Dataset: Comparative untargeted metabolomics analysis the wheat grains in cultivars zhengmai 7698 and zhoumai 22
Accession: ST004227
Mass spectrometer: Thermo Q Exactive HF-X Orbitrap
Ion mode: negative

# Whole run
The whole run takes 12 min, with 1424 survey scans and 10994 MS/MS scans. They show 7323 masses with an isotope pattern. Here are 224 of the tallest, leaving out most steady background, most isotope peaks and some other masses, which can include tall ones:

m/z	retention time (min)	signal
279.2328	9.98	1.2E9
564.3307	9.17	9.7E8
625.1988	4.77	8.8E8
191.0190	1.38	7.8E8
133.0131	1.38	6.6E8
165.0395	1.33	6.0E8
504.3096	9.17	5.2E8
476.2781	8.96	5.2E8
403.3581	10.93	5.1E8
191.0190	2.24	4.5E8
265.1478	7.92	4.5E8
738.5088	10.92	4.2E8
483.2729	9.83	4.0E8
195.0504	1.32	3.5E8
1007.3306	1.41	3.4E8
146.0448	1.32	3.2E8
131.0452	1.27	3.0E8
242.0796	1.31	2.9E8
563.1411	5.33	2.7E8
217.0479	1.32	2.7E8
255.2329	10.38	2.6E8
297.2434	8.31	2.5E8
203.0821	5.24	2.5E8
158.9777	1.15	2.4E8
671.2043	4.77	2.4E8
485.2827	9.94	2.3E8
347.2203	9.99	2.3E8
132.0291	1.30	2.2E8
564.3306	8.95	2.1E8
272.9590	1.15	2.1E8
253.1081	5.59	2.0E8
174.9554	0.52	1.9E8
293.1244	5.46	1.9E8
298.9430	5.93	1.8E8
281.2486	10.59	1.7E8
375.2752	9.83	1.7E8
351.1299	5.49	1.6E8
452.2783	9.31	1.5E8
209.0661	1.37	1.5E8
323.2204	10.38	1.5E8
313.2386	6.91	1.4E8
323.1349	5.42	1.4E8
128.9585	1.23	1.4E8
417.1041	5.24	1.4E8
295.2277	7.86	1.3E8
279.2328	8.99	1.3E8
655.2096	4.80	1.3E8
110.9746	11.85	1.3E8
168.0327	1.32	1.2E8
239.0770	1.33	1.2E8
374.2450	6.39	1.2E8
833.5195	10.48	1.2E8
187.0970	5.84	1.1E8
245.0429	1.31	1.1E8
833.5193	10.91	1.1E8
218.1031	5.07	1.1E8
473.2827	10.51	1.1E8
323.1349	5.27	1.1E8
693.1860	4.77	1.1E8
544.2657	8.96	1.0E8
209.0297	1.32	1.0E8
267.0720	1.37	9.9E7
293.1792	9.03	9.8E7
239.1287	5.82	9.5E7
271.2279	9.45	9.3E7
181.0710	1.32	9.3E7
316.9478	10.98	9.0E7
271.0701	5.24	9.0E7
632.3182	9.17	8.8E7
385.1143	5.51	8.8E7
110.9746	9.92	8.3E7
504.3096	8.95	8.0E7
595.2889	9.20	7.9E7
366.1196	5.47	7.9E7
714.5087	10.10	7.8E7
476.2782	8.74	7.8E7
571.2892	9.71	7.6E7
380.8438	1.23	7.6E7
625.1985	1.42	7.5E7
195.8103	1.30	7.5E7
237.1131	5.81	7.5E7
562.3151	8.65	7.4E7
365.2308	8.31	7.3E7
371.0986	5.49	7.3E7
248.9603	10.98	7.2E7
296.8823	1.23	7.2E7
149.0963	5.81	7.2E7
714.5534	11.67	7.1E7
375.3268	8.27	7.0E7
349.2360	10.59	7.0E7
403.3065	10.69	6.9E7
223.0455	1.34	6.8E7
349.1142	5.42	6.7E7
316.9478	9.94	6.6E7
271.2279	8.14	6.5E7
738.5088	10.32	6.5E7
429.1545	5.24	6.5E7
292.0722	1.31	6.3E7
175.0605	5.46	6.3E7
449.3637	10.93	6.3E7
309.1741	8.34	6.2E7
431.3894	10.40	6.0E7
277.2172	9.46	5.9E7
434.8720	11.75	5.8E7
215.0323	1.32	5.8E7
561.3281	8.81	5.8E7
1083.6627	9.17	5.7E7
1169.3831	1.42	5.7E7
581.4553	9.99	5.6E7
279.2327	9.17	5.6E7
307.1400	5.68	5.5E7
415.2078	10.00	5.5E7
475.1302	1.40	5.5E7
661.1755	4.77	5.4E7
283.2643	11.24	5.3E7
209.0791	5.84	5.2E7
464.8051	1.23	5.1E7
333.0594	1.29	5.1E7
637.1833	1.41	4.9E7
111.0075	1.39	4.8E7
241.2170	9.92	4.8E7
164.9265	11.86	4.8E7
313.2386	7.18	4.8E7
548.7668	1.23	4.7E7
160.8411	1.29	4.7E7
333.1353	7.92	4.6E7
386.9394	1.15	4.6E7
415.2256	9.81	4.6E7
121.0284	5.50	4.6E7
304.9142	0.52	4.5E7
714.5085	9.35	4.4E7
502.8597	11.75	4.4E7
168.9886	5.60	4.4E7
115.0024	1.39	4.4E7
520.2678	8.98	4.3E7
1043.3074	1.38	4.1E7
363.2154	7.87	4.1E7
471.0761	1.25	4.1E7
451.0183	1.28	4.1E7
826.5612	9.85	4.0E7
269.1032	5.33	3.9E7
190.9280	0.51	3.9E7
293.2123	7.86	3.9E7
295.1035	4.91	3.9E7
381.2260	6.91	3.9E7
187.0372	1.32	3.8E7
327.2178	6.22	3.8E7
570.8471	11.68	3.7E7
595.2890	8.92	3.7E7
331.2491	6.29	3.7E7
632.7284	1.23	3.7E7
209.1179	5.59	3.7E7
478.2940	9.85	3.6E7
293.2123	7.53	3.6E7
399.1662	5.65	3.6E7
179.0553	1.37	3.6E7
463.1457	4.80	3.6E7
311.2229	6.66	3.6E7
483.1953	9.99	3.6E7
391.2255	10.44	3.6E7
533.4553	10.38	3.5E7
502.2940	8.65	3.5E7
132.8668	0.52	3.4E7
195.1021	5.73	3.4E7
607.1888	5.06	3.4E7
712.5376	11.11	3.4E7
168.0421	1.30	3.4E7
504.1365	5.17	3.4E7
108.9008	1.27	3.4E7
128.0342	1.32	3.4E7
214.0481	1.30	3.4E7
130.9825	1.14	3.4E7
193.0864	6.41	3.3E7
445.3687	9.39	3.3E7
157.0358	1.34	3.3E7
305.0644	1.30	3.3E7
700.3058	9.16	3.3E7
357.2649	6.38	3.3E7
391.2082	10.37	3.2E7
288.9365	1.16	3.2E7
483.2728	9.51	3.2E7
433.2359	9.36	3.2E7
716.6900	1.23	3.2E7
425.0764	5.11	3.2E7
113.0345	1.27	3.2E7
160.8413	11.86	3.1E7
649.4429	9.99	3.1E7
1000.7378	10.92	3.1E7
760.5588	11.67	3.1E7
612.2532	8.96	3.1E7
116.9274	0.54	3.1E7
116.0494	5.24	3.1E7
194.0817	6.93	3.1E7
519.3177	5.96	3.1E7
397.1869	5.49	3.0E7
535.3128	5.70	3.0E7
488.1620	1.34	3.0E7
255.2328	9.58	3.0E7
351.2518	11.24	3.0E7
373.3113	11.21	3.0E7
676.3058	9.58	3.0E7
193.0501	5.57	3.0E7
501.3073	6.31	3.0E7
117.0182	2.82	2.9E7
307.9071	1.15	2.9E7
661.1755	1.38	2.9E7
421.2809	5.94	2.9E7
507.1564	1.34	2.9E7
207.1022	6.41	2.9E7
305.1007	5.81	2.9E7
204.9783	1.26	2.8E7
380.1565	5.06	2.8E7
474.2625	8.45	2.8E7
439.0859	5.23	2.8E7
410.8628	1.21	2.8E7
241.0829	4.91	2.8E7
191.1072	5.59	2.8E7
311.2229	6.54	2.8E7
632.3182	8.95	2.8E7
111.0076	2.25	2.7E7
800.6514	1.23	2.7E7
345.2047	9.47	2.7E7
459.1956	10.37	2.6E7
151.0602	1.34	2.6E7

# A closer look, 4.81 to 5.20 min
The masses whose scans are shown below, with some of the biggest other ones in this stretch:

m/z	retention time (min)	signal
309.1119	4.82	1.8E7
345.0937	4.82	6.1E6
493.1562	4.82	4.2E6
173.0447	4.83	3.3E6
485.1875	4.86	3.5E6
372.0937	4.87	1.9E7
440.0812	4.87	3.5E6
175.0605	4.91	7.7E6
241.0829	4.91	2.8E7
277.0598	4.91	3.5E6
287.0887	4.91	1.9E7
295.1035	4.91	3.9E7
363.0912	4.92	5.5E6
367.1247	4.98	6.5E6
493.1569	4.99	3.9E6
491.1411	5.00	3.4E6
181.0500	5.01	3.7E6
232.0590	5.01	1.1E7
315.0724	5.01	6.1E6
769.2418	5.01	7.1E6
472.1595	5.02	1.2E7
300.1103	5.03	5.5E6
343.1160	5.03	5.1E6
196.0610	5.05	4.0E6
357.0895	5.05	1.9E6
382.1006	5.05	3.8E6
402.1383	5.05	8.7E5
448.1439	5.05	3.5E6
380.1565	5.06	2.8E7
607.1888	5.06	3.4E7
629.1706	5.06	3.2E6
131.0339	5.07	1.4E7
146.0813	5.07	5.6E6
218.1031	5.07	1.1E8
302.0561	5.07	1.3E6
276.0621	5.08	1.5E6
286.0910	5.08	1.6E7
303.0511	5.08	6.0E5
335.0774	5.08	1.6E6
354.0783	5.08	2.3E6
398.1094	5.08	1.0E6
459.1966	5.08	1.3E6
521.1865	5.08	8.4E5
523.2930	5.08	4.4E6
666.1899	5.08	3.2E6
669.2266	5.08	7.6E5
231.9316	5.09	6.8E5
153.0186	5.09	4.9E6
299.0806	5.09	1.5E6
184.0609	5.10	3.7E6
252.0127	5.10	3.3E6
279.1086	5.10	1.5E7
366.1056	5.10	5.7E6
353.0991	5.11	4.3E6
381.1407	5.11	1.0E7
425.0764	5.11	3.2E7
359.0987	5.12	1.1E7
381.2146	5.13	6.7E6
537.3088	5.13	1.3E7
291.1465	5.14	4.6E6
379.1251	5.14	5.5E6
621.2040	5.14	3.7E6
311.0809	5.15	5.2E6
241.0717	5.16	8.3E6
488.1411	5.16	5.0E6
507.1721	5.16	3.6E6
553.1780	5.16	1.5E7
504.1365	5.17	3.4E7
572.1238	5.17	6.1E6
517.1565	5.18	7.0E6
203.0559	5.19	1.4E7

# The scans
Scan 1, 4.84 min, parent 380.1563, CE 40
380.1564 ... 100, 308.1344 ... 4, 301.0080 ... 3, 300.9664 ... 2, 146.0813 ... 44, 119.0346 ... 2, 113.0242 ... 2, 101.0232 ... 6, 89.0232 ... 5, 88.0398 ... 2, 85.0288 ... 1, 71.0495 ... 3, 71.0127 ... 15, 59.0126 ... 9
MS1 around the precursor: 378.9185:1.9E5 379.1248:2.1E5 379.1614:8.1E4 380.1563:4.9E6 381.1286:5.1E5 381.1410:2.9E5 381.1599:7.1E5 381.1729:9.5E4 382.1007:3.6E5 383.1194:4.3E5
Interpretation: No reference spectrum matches. No formula scored well.

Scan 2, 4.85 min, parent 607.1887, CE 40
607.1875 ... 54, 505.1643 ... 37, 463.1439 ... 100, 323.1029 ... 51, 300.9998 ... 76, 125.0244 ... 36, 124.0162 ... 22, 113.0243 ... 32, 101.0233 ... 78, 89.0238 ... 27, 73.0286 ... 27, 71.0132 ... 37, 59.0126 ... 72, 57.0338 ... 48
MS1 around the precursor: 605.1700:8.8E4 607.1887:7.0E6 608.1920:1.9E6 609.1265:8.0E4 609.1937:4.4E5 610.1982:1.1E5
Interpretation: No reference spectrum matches. Ranked ion formulas (unconfirmed): C26H31N4O13- 0.19.

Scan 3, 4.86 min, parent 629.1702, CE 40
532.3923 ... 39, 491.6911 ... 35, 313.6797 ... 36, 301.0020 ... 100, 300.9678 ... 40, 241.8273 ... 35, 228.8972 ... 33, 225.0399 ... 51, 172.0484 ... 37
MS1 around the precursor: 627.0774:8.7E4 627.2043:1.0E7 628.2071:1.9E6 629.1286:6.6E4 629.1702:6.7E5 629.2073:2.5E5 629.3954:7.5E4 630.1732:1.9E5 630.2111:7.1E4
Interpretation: Tentative composition C25H34NaO17-. Another ion of the same compound would help confirm this.

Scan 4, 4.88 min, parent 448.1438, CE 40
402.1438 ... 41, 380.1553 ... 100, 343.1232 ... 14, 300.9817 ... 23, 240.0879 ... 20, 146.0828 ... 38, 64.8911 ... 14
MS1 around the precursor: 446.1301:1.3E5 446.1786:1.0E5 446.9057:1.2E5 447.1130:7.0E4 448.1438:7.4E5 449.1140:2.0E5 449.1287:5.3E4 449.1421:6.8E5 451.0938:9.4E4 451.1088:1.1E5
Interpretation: Tentative composition C16H27NNaO12-. Another ion of the same compound would help confirm this.

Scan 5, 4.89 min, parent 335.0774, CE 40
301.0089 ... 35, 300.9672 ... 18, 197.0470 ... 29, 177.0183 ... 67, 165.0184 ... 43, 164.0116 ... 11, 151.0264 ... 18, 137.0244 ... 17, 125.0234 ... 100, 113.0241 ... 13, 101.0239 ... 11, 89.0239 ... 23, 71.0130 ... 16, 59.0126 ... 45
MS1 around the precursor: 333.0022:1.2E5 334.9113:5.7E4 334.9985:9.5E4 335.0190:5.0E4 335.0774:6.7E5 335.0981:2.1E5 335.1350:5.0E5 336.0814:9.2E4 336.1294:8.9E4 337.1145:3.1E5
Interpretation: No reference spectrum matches. No formula scored well. The spectrum may be mixed.

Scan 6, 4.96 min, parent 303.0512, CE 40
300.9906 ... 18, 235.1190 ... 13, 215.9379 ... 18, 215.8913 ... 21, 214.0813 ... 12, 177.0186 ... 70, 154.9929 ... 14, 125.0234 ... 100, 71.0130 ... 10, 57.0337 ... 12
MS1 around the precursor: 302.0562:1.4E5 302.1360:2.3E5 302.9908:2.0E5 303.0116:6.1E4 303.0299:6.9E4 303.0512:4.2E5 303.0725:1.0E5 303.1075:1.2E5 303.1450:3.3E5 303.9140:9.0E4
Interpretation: Ion formula C15H11O7-; adduct and structure open. Confidence 0.99.
Peaks: 57.0337 C3H5O-; 71.0130 C3H3O2-; 125.0234 C6H5O3-; 177.0186 C9H5O4-

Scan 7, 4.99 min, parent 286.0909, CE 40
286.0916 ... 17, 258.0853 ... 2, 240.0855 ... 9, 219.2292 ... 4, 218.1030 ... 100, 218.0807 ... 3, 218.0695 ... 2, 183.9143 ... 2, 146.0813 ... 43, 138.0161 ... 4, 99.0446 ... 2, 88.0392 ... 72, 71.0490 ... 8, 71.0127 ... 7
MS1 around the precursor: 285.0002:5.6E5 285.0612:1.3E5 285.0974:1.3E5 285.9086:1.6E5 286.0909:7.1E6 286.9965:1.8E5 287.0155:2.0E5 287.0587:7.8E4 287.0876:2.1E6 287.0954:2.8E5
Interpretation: Ion formula C10H17NNaO7-; adduct and structure open. Confidence 0.98. Likely class: Organooxygen compounds. Another ion of the same compound would help confirm this.
Peaks: 71.0127 C3H3O2-; 71.0490 C4H7O-; 88.0392 C3H6NO2-; 138.0161 C4H5NNaO3-; 146.0813 C6H12NO3-; 286.0916 C10H17NNaO7- (precursor)

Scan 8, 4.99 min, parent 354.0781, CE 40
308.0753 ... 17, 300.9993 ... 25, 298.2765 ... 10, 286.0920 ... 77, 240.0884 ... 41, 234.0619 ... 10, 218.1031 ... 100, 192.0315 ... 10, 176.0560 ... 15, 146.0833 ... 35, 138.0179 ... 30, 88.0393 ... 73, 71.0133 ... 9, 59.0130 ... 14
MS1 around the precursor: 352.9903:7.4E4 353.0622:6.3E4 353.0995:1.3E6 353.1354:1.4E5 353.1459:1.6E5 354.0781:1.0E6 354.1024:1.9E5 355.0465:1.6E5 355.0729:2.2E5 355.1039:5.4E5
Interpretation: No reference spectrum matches. No formula scored well.

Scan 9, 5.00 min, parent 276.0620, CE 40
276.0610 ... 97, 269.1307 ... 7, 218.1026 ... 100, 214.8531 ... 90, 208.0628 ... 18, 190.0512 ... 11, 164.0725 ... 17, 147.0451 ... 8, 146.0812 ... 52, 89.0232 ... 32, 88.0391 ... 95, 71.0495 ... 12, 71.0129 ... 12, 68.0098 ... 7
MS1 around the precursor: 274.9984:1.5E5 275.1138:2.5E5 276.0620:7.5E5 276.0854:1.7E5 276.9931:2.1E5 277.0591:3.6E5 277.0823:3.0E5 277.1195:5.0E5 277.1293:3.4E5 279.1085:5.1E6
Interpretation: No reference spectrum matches. No formula scored well.

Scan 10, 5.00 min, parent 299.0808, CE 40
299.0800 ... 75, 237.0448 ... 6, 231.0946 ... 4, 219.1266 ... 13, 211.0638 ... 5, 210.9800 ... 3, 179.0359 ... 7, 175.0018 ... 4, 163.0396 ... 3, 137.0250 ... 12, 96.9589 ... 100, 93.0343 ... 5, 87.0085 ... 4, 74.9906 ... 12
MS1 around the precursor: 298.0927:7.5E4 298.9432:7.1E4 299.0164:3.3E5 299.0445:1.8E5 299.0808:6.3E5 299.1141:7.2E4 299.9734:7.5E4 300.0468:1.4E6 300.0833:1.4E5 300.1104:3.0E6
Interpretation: Tentative composition C10H19O8S-. Confidence 0.62. The spectrum may be mixed.
Peaks: 74.9906 C2H3OS-; 93.0343 C6H5O-; 96.9589 HO4S-; 211.0638 C7H15O5S- loss of C3H4O3; 299.0800 C10H19O8S- (precursor)

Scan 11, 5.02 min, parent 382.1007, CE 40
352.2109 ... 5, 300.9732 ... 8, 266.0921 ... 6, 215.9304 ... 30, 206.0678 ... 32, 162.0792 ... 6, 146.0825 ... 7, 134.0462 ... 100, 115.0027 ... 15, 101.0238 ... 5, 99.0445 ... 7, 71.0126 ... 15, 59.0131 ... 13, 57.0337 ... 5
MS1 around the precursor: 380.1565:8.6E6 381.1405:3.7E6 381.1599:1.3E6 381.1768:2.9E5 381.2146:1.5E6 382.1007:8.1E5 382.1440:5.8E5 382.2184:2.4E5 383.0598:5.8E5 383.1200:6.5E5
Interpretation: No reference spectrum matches. No formula scored well. Precursor loses C6H8O6 to 206.0678. The spectrum may be mixed.

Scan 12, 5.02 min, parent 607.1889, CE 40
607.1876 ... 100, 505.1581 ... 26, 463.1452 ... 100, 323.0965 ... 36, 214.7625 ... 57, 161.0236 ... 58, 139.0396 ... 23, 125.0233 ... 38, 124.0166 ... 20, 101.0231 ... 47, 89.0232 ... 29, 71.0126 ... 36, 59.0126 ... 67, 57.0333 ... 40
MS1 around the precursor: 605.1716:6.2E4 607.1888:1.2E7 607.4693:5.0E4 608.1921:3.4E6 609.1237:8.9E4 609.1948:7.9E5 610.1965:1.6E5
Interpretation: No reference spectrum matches. No formula scored well.

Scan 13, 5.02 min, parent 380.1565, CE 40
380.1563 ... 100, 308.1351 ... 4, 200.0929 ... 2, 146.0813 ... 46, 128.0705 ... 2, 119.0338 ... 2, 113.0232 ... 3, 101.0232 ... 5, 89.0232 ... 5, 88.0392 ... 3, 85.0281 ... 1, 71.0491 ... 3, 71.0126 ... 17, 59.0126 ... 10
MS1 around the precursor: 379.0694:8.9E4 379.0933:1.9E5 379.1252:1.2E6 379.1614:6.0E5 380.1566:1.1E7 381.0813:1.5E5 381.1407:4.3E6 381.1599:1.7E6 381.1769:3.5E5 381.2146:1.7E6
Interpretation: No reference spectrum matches. No formula scored well.

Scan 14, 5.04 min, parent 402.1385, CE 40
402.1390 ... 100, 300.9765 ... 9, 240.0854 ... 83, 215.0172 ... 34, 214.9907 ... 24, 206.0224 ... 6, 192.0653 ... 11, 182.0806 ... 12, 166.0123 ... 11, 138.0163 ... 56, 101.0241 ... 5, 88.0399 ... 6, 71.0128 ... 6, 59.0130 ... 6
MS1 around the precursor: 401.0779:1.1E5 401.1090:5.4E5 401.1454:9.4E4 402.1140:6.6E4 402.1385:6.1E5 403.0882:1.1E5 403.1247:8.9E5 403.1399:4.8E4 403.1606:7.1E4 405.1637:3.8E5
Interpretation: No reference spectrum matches. No formula scored well.

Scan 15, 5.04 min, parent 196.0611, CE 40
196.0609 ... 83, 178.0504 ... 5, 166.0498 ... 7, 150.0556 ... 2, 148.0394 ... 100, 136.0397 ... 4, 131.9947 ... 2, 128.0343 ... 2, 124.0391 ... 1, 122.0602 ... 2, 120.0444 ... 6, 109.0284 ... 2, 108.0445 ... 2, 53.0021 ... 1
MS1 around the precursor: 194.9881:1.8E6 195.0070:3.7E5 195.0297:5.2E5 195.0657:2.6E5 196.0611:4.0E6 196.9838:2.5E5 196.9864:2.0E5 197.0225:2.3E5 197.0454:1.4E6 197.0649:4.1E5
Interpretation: Tentative composition C9H10NO4-. Confidence 0.84.
Peaks: 120.0444 C7H6NO- loss of C2H4O3; 136.0397 C7H6NO2- loss of C2H4O2; 148.0394 C8H6NO2- loss of CH4O2; 166.0498 C8H8NO3- loss of CH2O; 178.0504 C9H8NO3- loss of H2O; 196.0609 C9H10NO4- (precursor)

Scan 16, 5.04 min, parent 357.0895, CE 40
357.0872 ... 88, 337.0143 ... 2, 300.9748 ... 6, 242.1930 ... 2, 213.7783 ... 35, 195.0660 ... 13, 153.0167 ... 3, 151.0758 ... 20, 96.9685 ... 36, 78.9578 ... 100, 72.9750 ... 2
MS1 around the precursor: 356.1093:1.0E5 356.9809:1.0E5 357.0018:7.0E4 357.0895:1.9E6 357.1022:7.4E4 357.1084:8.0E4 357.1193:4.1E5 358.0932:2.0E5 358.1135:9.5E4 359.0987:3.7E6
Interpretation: Tentative composition C11H22N2O7PS-. Confidence 0.87.
Peaks: 78.9578 O3P-; 96.9685 H2O4P-; 151.0758 C9H11O2-; 357.0872 C11H22N2O7PS- (precursor)

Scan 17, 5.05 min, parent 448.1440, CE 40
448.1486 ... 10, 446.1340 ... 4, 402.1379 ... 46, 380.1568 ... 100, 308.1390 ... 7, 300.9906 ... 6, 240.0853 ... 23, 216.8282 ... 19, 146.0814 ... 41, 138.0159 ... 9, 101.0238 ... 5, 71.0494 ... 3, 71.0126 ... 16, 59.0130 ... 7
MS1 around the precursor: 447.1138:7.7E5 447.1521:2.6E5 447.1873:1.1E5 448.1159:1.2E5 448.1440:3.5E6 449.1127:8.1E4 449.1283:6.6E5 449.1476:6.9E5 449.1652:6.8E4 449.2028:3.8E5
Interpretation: Ion formula C16H27NNaO12-; adduct and structure open. Another ion of the same compound would help confirm this.

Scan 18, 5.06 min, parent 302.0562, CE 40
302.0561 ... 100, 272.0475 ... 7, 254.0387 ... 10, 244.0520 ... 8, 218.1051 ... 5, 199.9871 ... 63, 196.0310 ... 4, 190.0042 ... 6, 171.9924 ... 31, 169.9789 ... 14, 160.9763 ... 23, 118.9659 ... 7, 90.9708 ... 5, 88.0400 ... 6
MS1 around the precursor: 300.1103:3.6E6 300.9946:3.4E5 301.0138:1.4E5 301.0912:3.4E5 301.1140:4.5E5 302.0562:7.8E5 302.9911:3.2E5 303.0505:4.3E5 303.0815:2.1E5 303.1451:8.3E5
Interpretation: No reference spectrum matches. No formula scored well.

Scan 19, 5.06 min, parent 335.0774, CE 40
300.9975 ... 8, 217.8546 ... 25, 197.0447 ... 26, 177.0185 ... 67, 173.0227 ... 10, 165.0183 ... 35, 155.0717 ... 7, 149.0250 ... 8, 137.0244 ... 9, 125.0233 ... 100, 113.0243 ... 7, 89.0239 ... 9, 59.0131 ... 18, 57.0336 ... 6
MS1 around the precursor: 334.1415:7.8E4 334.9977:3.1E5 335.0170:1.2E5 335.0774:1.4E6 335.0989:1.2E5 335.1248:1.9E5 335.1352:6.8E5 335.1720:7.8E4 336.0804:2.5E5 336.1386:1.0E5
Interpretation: Tentative composition C16H15O8-. Confidence 0.67. The spectrum may be mixed.
Peaks: 57.0336 C3H5O-; 59.0131 C2H3O2-; 89.0239 C3H5O3-; 113.0243 C5H5O3-; 125.0233 C6H5O3-; 137.0244 C7H5O3-; 165.0183 C8H5O4-; 177.0185 C9H5O4-; 197.0447 C9H9O5-

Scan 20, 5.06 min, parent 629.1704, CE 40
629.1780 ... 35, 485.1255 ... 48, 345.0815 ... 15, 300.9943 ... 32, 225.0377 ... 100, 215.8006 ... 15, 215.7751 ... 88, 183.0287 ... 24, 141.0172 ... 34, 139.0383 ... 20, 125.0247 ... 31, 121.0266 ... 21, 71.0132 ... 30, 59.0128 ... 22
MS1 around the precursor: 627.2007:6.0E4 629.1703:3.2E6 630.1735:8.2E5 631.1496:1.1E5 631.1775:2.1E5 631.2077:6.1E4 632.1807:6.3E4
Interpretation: Tentative composition C25H34NaO17-. Another ion of the same compound would help confirm this.

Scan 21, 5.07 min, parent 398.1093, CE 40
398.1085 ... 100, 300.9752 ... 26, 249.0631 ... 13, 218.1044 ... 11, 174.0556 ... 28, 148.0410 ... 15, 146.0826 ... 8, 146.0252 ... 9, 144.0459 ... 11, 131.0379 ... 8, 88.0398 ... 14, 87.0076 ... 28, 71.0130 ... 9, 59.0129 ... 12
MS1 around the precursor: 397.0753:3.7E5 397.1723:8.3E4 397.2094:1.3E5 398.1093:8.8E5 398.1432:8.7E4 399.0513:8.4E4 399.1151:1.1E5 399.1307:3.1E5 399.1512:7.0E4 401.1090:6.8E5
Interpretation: Ion formula C17H20NO10-; adduct and structure open.

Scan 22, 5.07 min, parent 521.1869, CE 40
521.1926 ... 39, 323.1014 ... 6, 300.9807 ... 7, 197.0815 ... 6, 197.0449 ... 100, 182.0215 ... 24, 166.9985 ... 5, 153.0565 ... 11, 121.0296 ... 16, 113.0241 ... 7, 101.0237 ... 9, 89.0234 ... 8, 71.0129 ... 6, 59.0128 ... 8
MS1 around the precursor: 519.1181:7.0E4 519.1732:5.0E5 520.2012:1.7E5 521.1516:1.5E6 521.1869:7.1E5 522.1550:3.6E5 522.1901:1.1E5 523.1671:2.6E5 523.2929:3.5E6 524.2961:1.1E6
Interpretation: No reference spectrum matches. No formula scored well. The spectrum may be mixed.

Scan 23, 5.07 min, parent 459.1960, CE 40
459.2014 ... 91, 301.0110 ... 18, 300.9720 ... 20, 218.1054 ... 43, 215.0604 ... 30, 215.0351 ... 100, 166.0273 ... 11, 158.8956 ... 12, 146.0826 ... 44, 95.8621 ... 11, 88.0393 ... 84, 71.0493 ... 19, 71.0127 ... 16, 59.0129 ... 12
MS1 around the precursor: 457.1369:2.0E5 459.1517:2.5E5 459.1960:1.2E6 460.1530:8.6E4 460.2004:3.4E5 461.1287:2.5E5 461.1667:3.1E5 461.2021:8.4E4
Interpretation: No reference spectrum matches. No formula scored well.

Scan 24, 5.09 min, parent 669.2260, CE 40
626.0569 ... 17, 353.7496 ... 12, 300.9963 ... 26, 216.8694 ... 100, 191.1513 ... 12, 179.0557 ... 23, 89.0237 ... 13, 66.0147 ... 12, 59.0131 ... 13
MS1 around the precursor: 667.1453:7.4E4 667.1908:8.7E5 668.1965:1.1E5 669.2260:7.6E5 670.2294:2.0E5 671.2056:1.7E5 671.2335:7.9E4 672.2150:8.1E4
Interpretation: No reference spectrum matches. No formula scored well.

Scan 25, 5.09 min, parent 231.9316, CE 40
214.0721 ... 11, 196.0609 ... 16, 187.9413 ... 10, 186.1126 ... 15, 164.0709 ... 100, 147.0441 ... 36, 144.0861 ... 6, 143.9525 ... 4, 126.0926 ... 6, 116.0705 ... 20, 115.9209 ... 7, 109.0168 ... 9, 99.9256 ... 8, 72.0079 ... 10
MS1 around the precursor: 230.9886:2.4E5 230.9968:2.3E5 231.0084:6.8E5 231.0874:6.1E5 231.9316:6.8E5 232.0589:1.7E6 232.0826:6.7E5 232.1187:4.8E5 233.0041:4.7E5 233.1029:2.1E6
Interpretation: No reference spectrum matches. No formula scored well. The spectrum may be mixed.

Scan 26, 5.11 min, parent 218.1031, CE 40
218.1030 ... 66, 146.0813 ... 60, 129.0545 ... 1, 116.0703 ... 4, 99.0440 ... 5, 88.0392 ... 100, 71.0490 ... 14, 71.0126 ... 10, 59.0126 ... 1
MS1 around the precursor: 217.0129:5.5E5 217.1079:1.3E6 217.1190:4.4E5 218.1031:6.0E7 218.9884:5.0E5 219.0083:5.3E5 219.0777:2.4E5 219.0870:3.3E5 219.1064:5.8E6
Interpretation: pantothenic acid, C9H17NO5, [M-H]-, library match (level 2). SMILES CC(C)(CO)C(O)C(=O)NCCC(=O)O. Compound class: Organic oxygen compounds / Organooxygen compounds.
Peaks: 59.0126 C2H3O2- acetate or sugar cross-ring ion; 71.0126 C3H3O2-; 71.0490 C4H7O- from *C(C)(C)CO; 88.0392 C3H6NO2-; 99.0440 C5H7O2-; 116.0703 C5H10NO2-; 129.0545 C6H9O3- from *C(=O)C(O)C(C)(C)CO; 146.0813 C6H12NO3- from *NC(=O)C(O)C(C)(C)CO; 218.1030 C9H16NO5- (precursor)

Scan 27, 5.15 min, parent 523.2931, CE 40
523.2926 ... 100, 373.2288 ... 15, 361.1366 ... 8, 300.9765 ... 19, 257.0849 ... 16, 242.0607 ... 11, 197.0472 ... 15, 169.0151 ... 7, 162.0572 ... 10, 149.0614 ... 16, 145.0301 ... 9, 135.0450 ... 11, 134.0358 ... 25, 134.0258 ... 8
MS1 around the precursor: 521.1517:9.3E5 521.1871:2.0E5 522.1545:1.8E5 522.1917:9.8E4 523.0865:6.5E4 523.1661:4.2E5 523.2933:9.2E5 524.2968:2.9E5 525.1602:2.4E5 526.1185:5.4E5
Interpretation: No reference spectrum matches. No formula scored well.

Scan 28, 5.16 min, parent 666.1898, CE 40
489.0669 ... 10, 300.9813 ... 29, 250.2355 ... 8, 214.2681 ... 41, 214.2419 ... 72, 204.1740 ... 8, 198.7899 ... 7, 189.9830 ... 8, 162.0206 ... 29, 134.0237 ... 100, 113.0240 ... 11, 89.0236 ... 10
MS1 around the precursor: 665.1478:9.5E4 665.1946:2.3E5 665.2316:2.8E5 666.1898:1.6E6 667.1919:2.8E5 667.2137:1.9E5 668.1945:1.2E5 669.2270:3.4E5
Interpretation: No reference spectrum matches. No formula scored well.

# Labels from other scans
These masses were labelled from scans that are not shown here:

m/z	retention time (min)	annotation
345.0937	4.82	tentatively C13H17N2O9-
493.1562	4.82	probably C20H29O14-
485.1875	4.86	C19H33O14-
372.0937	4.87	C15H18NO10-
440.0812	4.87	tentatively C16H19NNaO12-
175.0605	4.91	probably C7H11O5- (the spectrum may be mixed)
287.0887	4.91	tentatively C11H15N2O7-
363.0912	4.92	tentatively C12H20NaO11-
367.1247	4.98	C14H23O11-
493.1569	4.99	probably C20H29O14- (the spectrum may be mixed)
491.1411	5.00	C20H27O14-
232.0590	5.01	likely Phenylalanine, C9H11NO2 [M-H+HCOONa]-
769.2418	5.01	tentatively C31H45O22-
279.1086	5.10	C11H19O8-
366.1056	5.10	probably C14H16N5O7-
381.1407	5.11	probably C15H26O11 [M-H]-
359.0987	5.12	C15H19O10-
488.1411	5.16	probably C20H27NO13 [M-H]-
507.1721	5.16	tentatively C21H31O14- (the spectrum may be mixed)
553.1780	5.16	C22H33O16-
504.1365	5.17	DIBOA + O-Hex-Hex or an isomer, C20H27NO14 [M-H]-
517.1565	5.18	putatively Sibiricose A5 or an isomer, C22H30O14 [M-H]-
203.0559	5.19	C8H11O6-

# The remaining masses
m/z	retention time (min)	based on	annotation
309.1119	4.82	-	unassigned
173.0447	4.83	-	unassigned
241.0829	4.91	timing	probably [M-H]- of the molecule that gives 287.0887 (tentatively C10H14N2O5)
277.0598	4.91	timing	probably [M+Cl]- of the molecule that gives 287.0887 (tentatively C10H14N2O5)
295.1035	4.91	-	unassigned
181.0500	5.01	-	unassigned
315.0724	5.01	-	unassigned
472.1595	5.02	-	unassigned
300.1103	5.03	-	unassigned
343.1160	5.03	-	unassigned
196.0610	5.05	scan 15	tentatively C9H10NO4-
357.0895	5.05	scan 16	tentatively C11H22N2O7PS-
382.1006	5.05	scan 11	unassigned
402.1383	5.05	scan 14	unassigned
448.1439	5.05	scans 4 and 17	tentatively C16H27NNaO12-
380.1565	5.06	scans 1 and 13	unassigned
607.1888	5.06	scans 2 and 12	unassigned
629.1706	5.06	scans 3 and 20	tentatively C25H34NaO17-
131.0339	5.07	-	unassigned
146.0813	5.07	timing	probably an in-source fragment of the molecule that gives 218.1031 (putatively pantothenic acid)
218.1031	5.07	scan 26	putatively pantothenic acid, C9H17NO5 [M-H]-
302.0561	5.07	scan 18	unassigned
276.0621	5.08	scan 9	unassigned
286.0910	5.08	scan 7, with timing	probably [M-H+HCOONa]- of the molecule that gives 218.1031 (putatively pantothenic acid)
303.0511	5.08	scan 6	C15H11O7-
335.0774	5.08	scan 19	tentatively C16H15O8- (the spectrum may be mixed)
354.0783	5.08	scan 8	unassigned
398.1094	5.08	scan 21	probably C17H20NO10-
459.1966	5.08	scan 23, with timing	probably [2M+Na-2H]- of the molecule that gives 218.1031 (putatively pantothenic acid)
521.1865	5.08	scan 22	unassigned
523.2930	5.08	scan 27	unassigned
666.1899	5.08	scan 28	unassigned
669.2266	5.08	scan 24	unassigned
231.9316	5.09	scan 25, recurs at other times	unassigned (perhaps background, or a peak's tail)
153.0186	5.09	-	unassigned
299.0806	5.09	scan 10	tentatively C10H19O8S- (the spectrum may be mixed)
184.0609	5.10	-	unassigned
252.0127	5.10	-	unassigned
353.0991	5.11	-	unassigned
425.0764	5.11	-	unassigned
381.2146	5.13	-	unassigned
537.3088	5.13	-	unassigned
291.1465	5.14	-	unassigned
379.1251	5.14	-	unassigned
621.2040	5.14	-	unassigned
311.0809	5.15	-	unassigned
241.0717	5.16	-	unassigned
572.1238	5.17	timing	probably [M-H+HCOONa]- of the molecule that gives 504.1365 (DIBOA + O-Hex-Hex or an isomer)

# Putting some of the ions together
- At 4.91 min, 3 masses probably come from one molecule, C10H14N2O5: 287.0887 [M+HCOO]-, 241.0829 [M-H]- and 277.0598 [M+Cl]-.
- At 5.07 min, 4 masses probably come from one molecule, putatively pantothenic acid (C9H17NO5): 218.1031 [M-H]-, 286.0910 [M-H+HCOONa]-, 459.1966 [2M+Na-2H]- and 146.0813 fragment.
- At 5.17 min, 2 masses probably come from one molecule, DIBOA + O-Hex-Hex or an isomer (C20H27NO14): 504.1365 [M-H]- and 572.1238 [M-H+HCOONa]-.